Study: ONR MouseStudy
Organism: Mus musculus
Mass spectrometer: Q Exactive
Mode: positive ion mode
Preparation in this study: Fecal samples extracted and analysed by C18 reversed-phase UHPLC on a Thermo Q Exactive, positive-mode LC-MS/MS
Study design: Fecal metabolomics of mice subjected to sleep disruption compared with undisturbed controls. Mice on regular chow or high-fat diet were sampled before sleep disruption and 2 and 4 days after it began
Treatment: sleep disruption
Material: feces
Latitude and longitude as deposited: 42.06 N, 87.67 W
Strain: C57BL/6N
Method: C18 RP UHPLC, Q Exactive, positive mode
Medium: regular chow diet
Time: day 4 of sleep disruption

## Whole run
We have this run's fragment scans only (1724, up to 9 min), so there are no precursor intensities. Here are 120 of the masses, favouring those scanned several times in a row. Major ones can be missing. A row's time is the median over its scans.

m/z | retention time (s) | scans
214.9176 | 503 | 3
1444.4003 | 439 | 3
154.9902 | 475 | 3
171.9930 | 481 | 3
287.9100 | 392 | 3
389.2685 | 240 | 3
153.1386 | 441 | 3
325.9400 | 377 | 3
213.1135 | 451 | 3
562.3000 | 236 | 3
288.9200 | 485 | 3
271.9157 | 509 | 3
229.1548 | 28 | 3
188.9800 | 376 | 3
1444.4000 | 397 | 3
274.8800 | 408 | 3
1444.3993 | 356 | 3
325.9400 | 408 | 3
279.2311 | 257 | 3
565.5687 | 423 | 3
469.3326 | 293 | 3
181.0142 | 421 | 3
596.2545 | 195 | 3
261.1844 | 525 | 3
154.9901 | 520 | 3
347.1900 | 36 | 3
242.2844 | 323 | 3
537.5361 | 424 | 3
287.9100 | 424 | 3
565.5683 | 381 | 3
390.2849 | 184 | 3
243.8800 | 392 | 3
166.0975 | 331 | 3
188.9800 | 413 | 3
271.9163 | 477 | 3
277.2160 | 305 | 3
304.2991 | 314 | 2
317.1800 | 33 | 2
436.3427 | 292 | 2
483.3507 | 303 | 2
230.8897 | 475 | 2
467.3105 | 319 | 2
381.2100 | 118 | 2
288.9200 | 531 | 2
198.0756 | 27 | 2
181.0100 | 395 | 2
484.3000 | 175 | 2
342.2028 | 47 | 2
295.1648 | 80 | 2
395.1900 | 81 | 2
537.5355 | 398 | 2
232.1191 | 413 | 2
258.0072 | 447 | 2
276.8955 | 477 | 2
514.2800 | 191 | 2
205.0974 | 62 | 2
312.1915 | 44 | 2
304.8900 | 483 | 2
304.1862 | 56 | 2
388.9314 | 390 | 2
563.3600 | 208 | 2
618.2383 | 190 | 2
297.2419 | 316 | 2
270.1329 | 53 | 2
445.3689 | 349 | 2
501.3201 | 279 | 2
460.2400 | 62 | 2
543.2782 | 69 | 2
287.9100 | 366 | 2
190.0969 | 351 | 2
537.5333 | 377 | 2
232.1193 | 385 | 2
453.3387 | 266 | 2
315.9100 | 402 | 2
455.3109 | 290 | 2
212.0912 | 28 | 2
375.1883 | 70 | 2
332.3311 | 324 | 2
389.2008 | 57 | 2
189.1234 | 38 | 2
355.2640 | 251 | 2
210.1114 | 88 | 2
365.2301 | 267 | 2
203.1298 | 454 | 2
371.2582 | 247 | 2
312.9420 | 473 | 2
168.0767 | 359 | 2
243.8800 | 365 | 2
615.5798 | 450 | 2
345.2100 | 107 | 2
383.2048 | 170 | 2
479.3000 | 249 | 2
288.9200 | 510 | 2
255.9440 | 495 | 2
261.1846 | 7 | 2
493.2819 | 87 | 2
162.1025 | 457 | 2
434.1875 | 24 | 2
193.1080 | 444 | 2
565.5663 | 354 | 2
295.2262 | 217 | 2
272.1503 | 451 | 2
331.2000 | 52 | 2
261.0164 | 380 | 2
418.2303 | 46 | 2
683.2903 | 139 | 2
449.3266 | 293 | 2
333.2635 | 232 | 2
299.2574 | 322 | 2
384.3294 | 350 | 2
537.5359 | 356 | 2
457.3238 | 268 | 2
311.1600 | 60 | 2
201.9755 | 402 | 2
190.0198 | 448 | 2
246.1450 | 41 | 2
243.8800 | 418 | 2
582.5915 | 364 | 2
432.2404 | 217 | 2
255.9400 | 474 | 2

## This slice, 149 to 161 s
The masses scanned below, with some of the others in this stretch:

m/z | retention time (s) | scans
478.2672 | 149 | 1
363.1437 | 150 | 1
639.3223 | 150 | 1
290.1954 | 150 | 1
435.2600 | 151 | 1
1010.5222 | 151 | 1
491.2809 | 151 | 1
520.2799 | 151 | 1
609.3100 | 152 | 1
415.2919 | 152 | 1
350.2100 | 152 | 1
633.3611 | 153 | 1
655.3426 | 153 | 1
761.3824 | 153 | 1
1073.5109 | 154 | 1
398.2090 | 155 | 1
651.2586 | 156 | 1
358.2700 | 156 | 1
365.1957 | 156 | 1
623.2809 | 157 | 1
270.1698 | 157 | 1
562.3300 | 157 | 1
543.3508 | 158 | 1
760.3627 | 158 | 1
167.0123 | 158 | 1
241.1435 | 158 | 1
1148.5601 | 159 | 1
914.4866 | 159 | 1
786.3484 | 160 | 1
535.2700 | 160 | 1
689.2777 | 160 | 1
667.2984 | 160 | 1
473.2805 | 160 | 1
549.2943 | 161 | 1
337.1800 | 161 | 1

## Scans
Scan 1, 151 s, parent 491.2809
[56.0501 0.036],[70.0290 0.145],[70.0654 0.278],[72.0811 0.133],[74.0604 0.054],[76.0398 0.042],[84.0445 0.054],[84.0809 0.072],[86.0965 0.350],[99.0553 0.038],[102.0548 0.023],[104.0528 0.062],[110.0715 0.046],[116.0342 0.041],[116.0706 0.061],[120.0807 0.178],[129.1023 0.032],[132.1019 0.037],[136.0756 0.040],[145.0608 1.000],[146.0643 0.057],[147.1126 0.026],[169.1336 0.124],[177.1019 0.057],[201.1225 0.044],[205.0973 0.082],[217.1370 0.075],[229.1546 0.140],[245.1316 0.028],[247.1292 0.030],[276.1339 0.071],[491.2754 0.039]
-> Fragments with one fitting formula: 120.0807 C8H10N+, 116.0706 C5H10NO2+, 86.0965 C5H12N+, 84.0809 C5H10N+, 84.0445 C4H6NO+, 74.0604 C3H8NO+, 72.0811 C4H10N+, 70.0654 C4H8N+, 70.0290 C3H4NO+. Often a marker: 120.0807 (phenylalanine immonium), 86.0965 (leucine or isoleucine immonium), 70.0654 (proline immonium); isomers are possible. No confident formula. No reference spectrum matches.

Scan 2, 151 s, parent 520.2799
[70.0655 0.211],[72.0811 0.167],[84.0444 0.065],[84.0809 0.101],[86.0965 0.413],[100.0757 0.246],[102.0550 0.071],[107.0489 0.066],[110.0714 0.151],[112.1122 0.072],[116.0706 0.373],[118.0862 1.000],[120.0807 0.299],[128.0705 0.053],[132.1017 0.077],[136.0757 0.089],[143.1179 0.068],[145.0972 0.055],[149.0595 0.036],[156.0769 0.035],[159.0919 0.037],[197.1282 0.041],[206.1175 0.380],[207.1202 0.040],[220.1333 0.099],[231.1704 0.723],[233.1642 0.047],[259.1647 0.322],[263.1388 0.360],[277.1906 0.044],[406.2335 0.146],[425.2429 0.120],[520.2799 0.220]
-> Fragments with one fitting formula: 120.0807 C8H10N+, 118.0862 C5H12NO2+, 116.0706 C5H10NO2+, 112.1122 C7H14N+, 102.0550 C4H8NO2+, 86.0965 C5H12N+, 84.0809 C5H10N+, 84.0444 C4H6NO+, 72.0811 C4H10N+, 70.0655 C4H8N+. Often a marker: 120.0807 (phenylalanine immonium), 86.0965 (leucine or isoleucine immonium), 70.0655 (proline immonium); isomers are possible. No confident formula. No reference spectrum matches.

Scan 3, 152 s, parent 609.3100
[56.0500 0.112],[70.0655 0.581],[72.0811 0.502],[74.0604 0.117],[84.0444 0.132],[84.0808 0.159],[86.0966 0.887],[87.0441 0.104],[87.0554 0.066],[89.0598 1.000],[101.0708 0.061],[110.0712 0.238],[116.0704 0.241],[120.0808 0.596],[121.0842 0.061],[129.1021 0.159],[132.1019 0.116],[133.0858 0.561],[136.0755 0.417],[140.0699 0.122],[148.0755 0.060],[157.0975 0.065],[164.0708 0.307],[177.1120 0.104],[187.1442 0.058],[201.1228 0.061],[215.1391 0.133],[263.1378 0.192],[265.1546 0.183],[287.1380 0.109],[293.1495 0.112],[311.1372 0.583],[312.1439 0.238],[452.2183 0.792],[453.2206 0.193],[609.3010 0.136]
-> Fragments with one fitting formula: 120.0808 C8H10N+, 116.0704 C5H10NO2+, 101.0708 C4H9N2O+, 89.0598 C4H9O2+, 87.0554 C3H7N2O+, 87.0441 C4H7O2+, 86.0966 C5H12N+, 84.0808 C5H10N+, 84.0444 C4H6NO+, 74.0604 C3H8NO+, 72.0811 C4H10N+, 70.0655 C4H8N+, 56.0500 C3H6N+. Often a marker: 120.0808 (phenylalanine immonium), 89.0598 (polyethylene glycol unit), 86.0966 (leucine or isoleucine immonium); isomers are possible. No confident formula. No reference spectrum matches.

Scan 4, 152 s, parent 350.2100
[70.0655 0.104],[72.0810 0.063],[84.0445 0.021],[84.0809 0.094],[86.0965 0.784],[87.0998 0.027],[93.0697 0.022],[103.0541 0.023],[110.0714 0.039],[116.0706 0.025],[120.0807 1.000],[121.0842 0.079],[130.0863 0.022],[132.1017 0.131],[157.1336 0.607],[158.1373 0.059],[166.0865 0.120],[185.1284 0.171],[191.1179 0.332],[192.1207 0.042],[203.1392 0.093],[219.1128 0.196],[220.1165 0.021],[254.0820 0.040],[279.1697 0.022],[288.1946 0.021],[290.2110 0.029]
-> Ion C18H28N3O4+, likely [M+H]+ of C18H27N3O4; structure open. Estimated probability 0.97.
Chance of each structure for C18H27N3O4 [M+H]+: 16% Ala-Phe-Leu, CC(C)CC(NC(=O)C(Cc1ccccc1)NC(=O)C(C)N)C(=O)O; 12% Ala-Phe-Ile, CCC(C)C(NC(=O)C(Cc1ccccc1)NC(=O)C(C)N)C(=O)O; 72% something else
Fragment ions: m/z 219.1128 C12H15N2O2+; m/z 203.1392 C9H19N2O3+; m/z 191.1179 C11H15N2O+; m/z 185.1284 C9H17N2O2+; m/z 166.0865 C9H12NO2+; m/z 157.1336 C8H17N2O+; m/z 132.1017 C6H14NO2+; m/z 120.0807 C8H10N+; m/z 86.0965 C5H12N+; m/z 84.0809 C5H10N+; m/z 72.0810 C4H10N+; m/z 70.0655 C4H8N+

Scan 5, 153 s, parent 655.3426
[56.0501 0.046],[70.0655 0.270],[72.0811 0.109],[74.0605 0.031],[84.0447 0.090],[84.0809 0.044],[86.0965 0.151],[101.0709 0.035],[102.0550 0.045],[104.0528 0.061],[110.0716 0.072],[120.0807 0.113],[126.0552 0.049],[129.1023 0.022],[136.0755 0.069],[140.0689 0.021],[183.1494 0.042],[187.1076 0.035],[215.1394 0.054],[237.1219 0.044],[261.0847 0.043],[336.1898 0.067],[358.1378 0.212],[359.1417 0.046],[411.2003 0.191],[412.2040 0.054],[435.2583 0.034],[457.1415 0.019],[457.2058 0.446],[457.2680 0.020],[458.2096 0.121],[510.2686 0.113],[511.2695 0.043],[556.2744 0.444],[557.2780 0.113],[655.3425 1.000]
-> Best ion formula, uncertain: C31H48N6NaO8+. Estimated probability 0.68.
Fragment ions: m/z 655.3425 C31H48N6NaO8+ (precursor); m/z 457.1415 C18H22N6NaO7+; m/z 187.1076 C8H15N2O3+; m/z 183.1494 C10H19N2O+; m/z 140.0689 C5H11NNaO2+; m/z 136.0755 C8H10NO+; m/z 129.1023 C6H13N2O+; m/z 126.0552 C6H8NO2+; m/z 120.0807 C8H10N+; m/z 110.0716 C5H8N3+; m/z 102.0550 C4H8NO2+; m/z 101.0709 C4H9N2O+; m/z 86.0965 C5H12N+; m/z 84.0809 C5H10N+; m/z 84.0447 C4H6NO+; m/z 74.0605 C3H8NO+; m/z 72.0811 C4H10N+; m/z 70.0655 C4H8N+; m/z 56.0501 C3H6N+

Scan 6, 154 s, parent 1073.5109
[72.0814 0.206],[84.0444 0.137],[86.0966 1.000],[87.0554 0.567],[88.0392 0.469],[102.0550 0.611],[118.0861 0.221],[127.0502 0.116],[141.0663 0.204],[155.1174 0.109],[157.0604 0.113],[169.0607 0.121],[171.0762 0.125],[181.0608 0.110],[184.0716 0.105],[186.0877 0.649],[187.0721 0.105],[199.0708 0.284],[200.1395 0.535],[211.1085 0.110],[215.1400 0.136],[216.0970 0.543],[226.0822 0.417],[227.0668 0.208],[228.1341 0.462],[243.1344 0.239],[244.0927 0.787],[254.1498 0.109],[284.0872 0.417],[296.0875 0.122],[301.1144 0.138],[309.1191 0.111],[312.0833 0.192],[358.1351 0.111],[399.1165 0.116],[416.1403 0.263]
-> Fragments with one fitting formula: 157.0604 C6H9N2O3+, 118.0861 C5H12NO2+, 102.0550 C4H8NO2+, 88.0392 C3H6NO2+, 87.0554 C3H7N2O+, 86.0966 C5H12N+, 84.0444 C4H6NO+, 72.0814 C4H10N+. No confident formula. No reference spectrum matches.

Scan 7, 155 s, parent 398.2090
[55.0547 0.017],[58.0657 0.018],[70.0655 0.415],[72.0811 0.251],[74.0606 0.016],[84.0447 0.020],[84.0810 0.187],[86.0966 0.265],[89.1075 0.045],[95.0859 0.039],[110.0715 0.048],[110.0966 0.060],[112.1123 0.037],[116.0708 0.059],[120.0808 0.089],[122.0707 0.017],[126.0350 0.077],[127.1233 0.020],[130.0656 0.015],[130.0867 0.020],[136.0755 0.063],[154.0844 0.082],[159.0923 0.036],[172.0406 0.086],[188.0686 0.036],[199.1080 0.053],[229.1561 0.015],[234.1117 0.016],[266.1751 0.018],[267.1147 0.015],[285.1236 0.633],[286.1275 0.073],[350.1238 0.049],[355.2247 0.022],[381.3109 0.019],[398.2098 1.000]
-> Fragments with one fitting formula: 120.0808 C8H10N+, 116.0708 C5H10NO2+, 112.1123 C7H14N+, 110.0966 C7H12N+, 95.0859 C7H11+, 89.1075 C4H13N2+, 86.0966 C5H12N+, 84.0810 C5H10N+, 72.0811 C4H10N+, 70.0655 C4H8N+. Often a marker: 86.0966 (leucine or isoleucine immonium), 84.0810 (lysine or pipecolate immonium), 70.0655 (proline immonium); isomers are possible. No confident formula. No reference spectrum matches.

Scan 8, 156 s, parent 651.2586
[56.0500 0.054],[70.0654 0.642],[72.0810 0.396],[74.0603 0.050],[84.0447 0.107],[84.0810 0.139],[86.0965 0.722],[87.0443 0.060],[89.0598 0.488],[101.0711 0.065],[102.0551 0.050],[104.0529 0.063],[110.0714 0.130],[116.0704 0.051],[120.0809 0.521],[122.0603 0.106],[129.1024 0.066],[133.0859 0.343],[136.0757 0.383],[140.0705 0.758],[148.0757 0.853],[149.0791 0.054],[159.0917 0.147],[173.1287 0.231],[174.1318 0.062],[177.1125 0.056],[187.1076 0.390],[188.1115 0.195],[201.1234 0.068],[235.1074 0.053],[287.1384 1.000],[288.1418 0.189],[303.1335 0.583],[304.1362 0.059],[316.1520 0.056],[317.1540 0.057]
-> Fragments with one fitting formula: 120.0809 C8H10N+, 116.0704 C5H10NO2+, 101.0711 C4H9N2O+, 89.0598 C4H9O2+, 87.0443 C4H7O2+, 86.0965 C5H12N+, 84.0810 C5H10N+, 84.0447 C4H6NO+, 72.0810 C4H10N+, 70.0654 C4H8N+, 56.0500 C3H6N+. Often a marker: 120.0809 (phenylalanine immonium), 89.0598 (polyethylene glycol unit), 86.0965 (leucine or isoleucine immonium); isomers are possible. No confident formula. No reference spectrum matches.

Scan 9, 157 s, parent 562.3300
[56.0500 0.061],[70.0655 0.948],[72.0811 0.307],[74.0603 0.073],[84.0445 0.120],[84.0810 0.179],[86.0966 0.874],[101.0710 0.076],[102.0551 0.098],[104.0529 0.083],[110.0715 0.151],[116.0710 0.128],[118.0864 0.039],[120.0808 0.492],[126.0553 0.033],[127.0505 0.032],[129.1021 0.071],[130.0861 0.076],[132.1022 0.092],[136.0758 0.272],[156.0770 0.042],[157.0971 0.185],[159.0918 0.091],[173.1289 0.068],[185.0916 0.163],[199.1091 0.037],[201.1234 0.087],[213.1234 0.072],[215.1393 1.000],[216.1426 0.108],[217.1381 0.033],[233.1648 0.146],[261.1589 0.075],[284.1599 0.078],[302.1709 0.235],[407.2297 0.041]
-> Fragments with one fitting formula: 120.0808 C8H10N+, 116.0710 C5H10NO2+, 102.0551 C4H8NO2+, 101.0710 C4H9N2O+, 86.0966 C5H12N+, 84.0810 C5H10N+, 84.0445 C4H6NO+, 74.0603 C3H8NO+, 72.0811 C4H10N+, 70.0655 C4H8N+, 56.0500 C3H6N+. Often a marker: 120.0808 (phenylalanine immonium), 86.0966 (leucine or isoleucine immonium), 84.0810 (lysine or pipecolate immonium); isomers are possible. No confident formula. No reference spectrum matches.

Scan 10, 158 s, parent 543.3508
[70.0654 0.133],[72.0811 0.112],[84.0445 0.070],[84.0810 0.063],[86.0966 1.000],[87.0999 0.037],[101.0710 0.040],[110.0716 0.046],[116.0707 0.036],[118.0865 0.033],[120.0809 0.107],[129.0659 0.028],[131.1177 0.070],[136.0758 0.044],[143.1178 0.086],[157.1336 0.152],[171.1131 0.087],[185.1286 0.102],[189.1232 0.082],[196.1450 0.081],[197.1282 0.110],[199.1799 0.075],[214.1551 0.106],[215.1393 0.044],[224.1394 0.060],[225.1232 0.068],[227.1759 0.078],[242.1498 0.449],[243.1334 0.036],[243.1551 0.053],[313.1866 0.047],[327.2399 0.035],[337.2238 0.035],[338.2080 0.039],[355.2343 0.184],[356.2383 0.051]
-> Ion C25H47N6O7+, likely [M+H]+ of C25H46N6O7; structure open. Estimated probability 0.75.
Fragment ions: m/z 355.2343 C17H31N4O4+; m/z 313.1866 C14H25N4O4+; m/z 242.1498 C11H20N3O3+; m/z 227.1759 C12H23N2O2+; m/z 225.1232 C11H17N2O3+; m/z 224.1394 C11H18N3O2+; m/z 215.1393 C10H19N2O3+; m/z 214.1551 C10H20N3O2+; m/z 199.1799 C11H23N2O+; m/z 197.1282 C10H17N2O2+; m/z 196.1450 C10H18N3O+; m/z 189.1232 C8H17N2O3+; m/z 185.1286 C9H17N2O2+; m/z 171.1131 C8H15N2O2+; m/z 157.1336 C8H17N2O+; m/z 143.1178 C7H15N2O+; m/z 136.0758 C8H10NO+; m/z 131.1177 C6H15N2O+; m/z 120.0809 C8H10N+; m/z 110.0716 C5H8N3+; m/z 86.0966 C5H12N+; m/z 84.0810 C5H10N+; m/z 84.0445 C4H6NO+; m/z 72.0811 C4H10N+; m/z 70.0654 C4H8N+

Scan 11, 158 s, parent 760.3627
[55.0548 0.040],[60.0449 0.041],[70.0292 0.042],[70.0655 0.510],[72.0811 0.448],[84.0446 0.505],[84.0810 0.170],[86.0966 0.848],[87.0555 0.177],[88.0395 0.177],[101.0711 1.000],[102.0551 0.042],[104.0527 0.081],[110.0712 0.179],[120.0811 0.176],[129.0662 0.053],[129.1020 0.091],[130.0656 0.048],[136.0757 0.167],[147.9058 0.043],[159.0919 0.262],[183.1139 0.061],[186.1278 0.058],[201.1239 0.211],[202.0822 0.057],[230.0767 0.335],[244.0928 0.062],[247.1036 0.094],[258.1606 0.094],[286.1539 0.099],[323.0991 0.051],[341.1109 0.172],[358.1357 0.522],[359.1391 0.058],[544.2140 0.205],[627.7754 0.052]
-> Fragments with one fitting formula: 120.0811 C8H10N+, 101.0711 C4H9N2O+, 88.0395 C3H6NO2+, 87.0555 C3H7N2O+, 86.0966 C5H12N+, 84.0810 C5H10N+, 84.0446 C4H6NO+, 72.0811 C4H10N+, 70.0655 C4H8N+. Often a marker: 120.0811 (phenylalanine immonium), 86.0966 (leucine or isoleucine immonium), 84.0810 (lysine or pipecolate immonium); isomers are possible. No confident formula. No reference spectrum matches.

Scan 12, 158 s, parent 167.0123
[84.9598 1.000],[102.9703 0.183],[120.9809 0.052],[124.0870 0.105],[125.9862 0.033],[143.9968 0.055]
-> Reads as calcium adduct ion (CaC5H7N2O2+). Estimated probability 0.89.

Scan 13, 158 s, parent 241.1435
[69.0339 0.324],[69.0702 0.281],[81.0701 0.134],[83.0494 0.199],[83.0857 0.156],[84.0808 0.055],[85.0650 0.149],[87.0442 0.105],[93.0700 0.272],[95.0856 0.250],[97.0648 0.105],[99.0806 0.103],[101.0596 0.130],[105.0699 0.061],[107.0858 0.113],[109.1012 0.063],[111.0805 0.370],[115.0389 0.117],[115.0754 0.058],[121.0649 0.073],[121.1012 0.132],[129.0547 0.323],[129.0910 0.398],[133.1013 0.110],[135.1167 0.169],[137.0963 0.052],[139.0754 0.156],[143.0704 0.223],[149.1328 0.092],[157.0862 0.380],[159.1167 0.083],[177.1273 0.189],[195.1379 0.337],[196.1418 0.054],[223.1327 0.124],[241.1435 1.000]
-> Losses from the precursor: H2O to 223.1327, CH2O2 to 195.1379, CH2O2 + H2O to 177.1273, C6H10O4 to 95.0856. Fragments with one fitting formula: 149.1328 C11H17+, 135.1167 C10H15+, 133.1013 C10H13+, 121.1012 C9H13+, 115.0389 C5H7O3+, 109.1012 C8H13+, 107.0858 C8H11+, 105.0699 C8H9+, 95.0856 C7H11+, 93.0700 C7H9+, 87.0442 C4H7O2+, 84.0808 C5H10N+, 83.0857 C6H11+, 81.0701 C6H9+, 69.0702 C5H9+. No confident formula. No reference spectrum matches.

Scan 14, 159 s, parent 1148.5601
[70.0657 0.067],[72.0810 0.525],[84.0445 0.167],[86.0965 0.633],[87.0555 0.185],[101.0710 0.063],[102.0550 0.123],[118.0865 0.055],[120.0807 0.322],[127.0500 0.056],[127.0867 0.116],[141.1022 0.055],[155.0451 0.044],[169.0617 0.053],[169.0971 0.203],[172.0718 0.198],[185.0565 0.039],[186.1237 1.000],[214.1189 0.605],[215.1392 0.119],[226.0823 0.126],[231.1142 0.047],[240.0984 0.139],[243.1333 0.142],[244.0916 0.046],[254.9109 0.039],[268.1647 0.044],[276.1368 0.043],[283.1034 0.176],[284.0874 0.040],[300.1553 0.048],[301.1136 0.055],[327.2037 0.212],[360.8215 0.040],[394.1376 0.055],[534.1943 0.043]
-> Fragments with one fitting formula: 120.0807 C8H10N+, 118.0865 C5H12NO2+, 102.0550 C4H8NO2+, 101.0710 C4H9N2O+, 87.0555 C3H7N2O+, 86.0965 C5H12N+, 84.0445 C4H6NO+, 72.0810 C4H10N+, 70.0657 C4H8N+. Often a marker: 120.0807 (phenylalanine immonium), 86.0965 (leucine or isoleucine immonium), 84.0445 (glutamate or glutamine fragment); isomers are possible. No confident formula. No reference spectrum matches.

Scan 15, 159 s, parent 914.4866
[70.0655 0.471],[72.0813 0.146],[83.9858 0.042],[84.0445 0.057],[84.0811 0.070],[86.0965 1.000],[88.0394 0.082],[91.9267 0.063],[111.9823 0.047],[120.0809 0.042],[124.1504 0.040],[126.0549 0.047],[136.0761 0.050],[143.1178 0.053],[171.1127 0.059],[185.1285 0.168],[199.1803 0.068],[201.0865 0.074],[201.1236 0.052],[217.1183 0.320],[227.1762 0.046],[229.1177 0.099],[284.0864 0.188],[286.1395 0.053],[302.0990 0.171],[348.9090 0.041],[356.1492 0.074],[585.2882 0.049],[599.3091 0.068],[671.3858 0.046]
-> Best ion formula, uncertain: C40H68N9O15+. Estimated probability 0.78.
Fragment ions: m/z 229.1177 C10H17N2O4+; m/z 227.1762 C12H23N2O2+; m/z 201.1236 C9H17N2O3+; m/z 201.0865 C8H13N2O4+; m/z 199.1803 C11H23N2O+; m/z 185.1285 C9H17N2O2+; m/z 171.1127 C8H15N2O2+; m/z 143.1178 C7H15N2O+; m/z 136.0761 C8H10NO+; m/z 126.0549 C6H8NO2+; m/z 120.0809 C8H10N+; m/z 88.0394 C3H6NO2+; m/z 86.0965 C5H12N+; m/z 84.0811 C5H10N+; m/z 84.0445 C4H6NO+; m/z 72.0813 C4H10N+; m/z 70.0655 C4H8N+

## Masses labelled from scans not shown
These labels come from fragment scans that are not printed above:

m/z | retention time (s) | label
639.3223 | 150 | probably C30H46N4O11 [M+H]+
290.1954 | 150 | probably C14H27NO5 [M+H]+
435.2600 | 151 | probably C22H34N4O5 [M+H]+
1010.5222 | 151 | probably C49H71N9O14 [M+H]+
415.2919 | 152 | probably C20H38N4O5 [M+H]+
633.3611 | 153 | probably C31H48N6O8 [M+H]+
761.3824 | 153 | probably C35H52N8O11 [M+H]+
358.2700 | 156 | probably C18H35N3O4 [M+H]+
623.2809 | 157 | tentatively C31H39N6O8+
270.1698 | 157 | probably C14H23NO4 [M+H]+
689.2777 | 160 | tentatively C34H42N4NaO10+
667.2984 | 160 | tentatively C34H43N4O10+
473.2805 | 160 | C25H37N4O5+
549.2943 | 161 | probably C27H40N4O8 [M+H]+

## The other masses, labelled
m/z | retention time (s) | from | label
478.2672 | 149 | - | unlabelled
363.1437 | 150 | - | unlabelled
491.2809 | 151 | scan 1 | unlabelled
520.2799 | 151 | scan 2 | unlabelled
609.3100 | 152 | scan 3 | unlabelled
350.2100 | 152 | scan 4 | probably C18H27N3O4 [M+H]+
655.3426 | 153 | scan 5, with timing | probably [M+Na]+ of the molecule that gives 633.3611 (C31H48N6O8)
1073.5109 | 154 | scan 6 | unlabelled
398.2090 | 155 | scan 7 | unlabelled
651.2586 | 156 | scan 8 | unlabelled
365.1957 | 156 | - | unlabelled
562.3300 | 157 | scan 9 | unlabelled
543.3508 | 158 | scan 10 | probably C25H46N6O7 [M+H]+
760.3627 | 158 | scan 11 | unlabelled
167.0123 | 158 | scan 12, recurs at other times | probably a calcium adduct ion (perhaps background, or a peak's tail)
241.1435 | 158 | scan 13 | unlabelled
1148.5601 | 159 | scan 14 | unlabelled
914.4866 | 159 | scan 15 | tentatively C40H68N9O15+
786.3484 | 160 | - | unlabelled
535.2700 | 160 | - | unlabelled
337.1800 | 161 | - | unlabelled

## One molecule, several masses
- At 153 s, 2 masses probably come from one molecule, C31H48N6O8: 633.3611 [M+H]+ and 655.3426 [M+Na]+.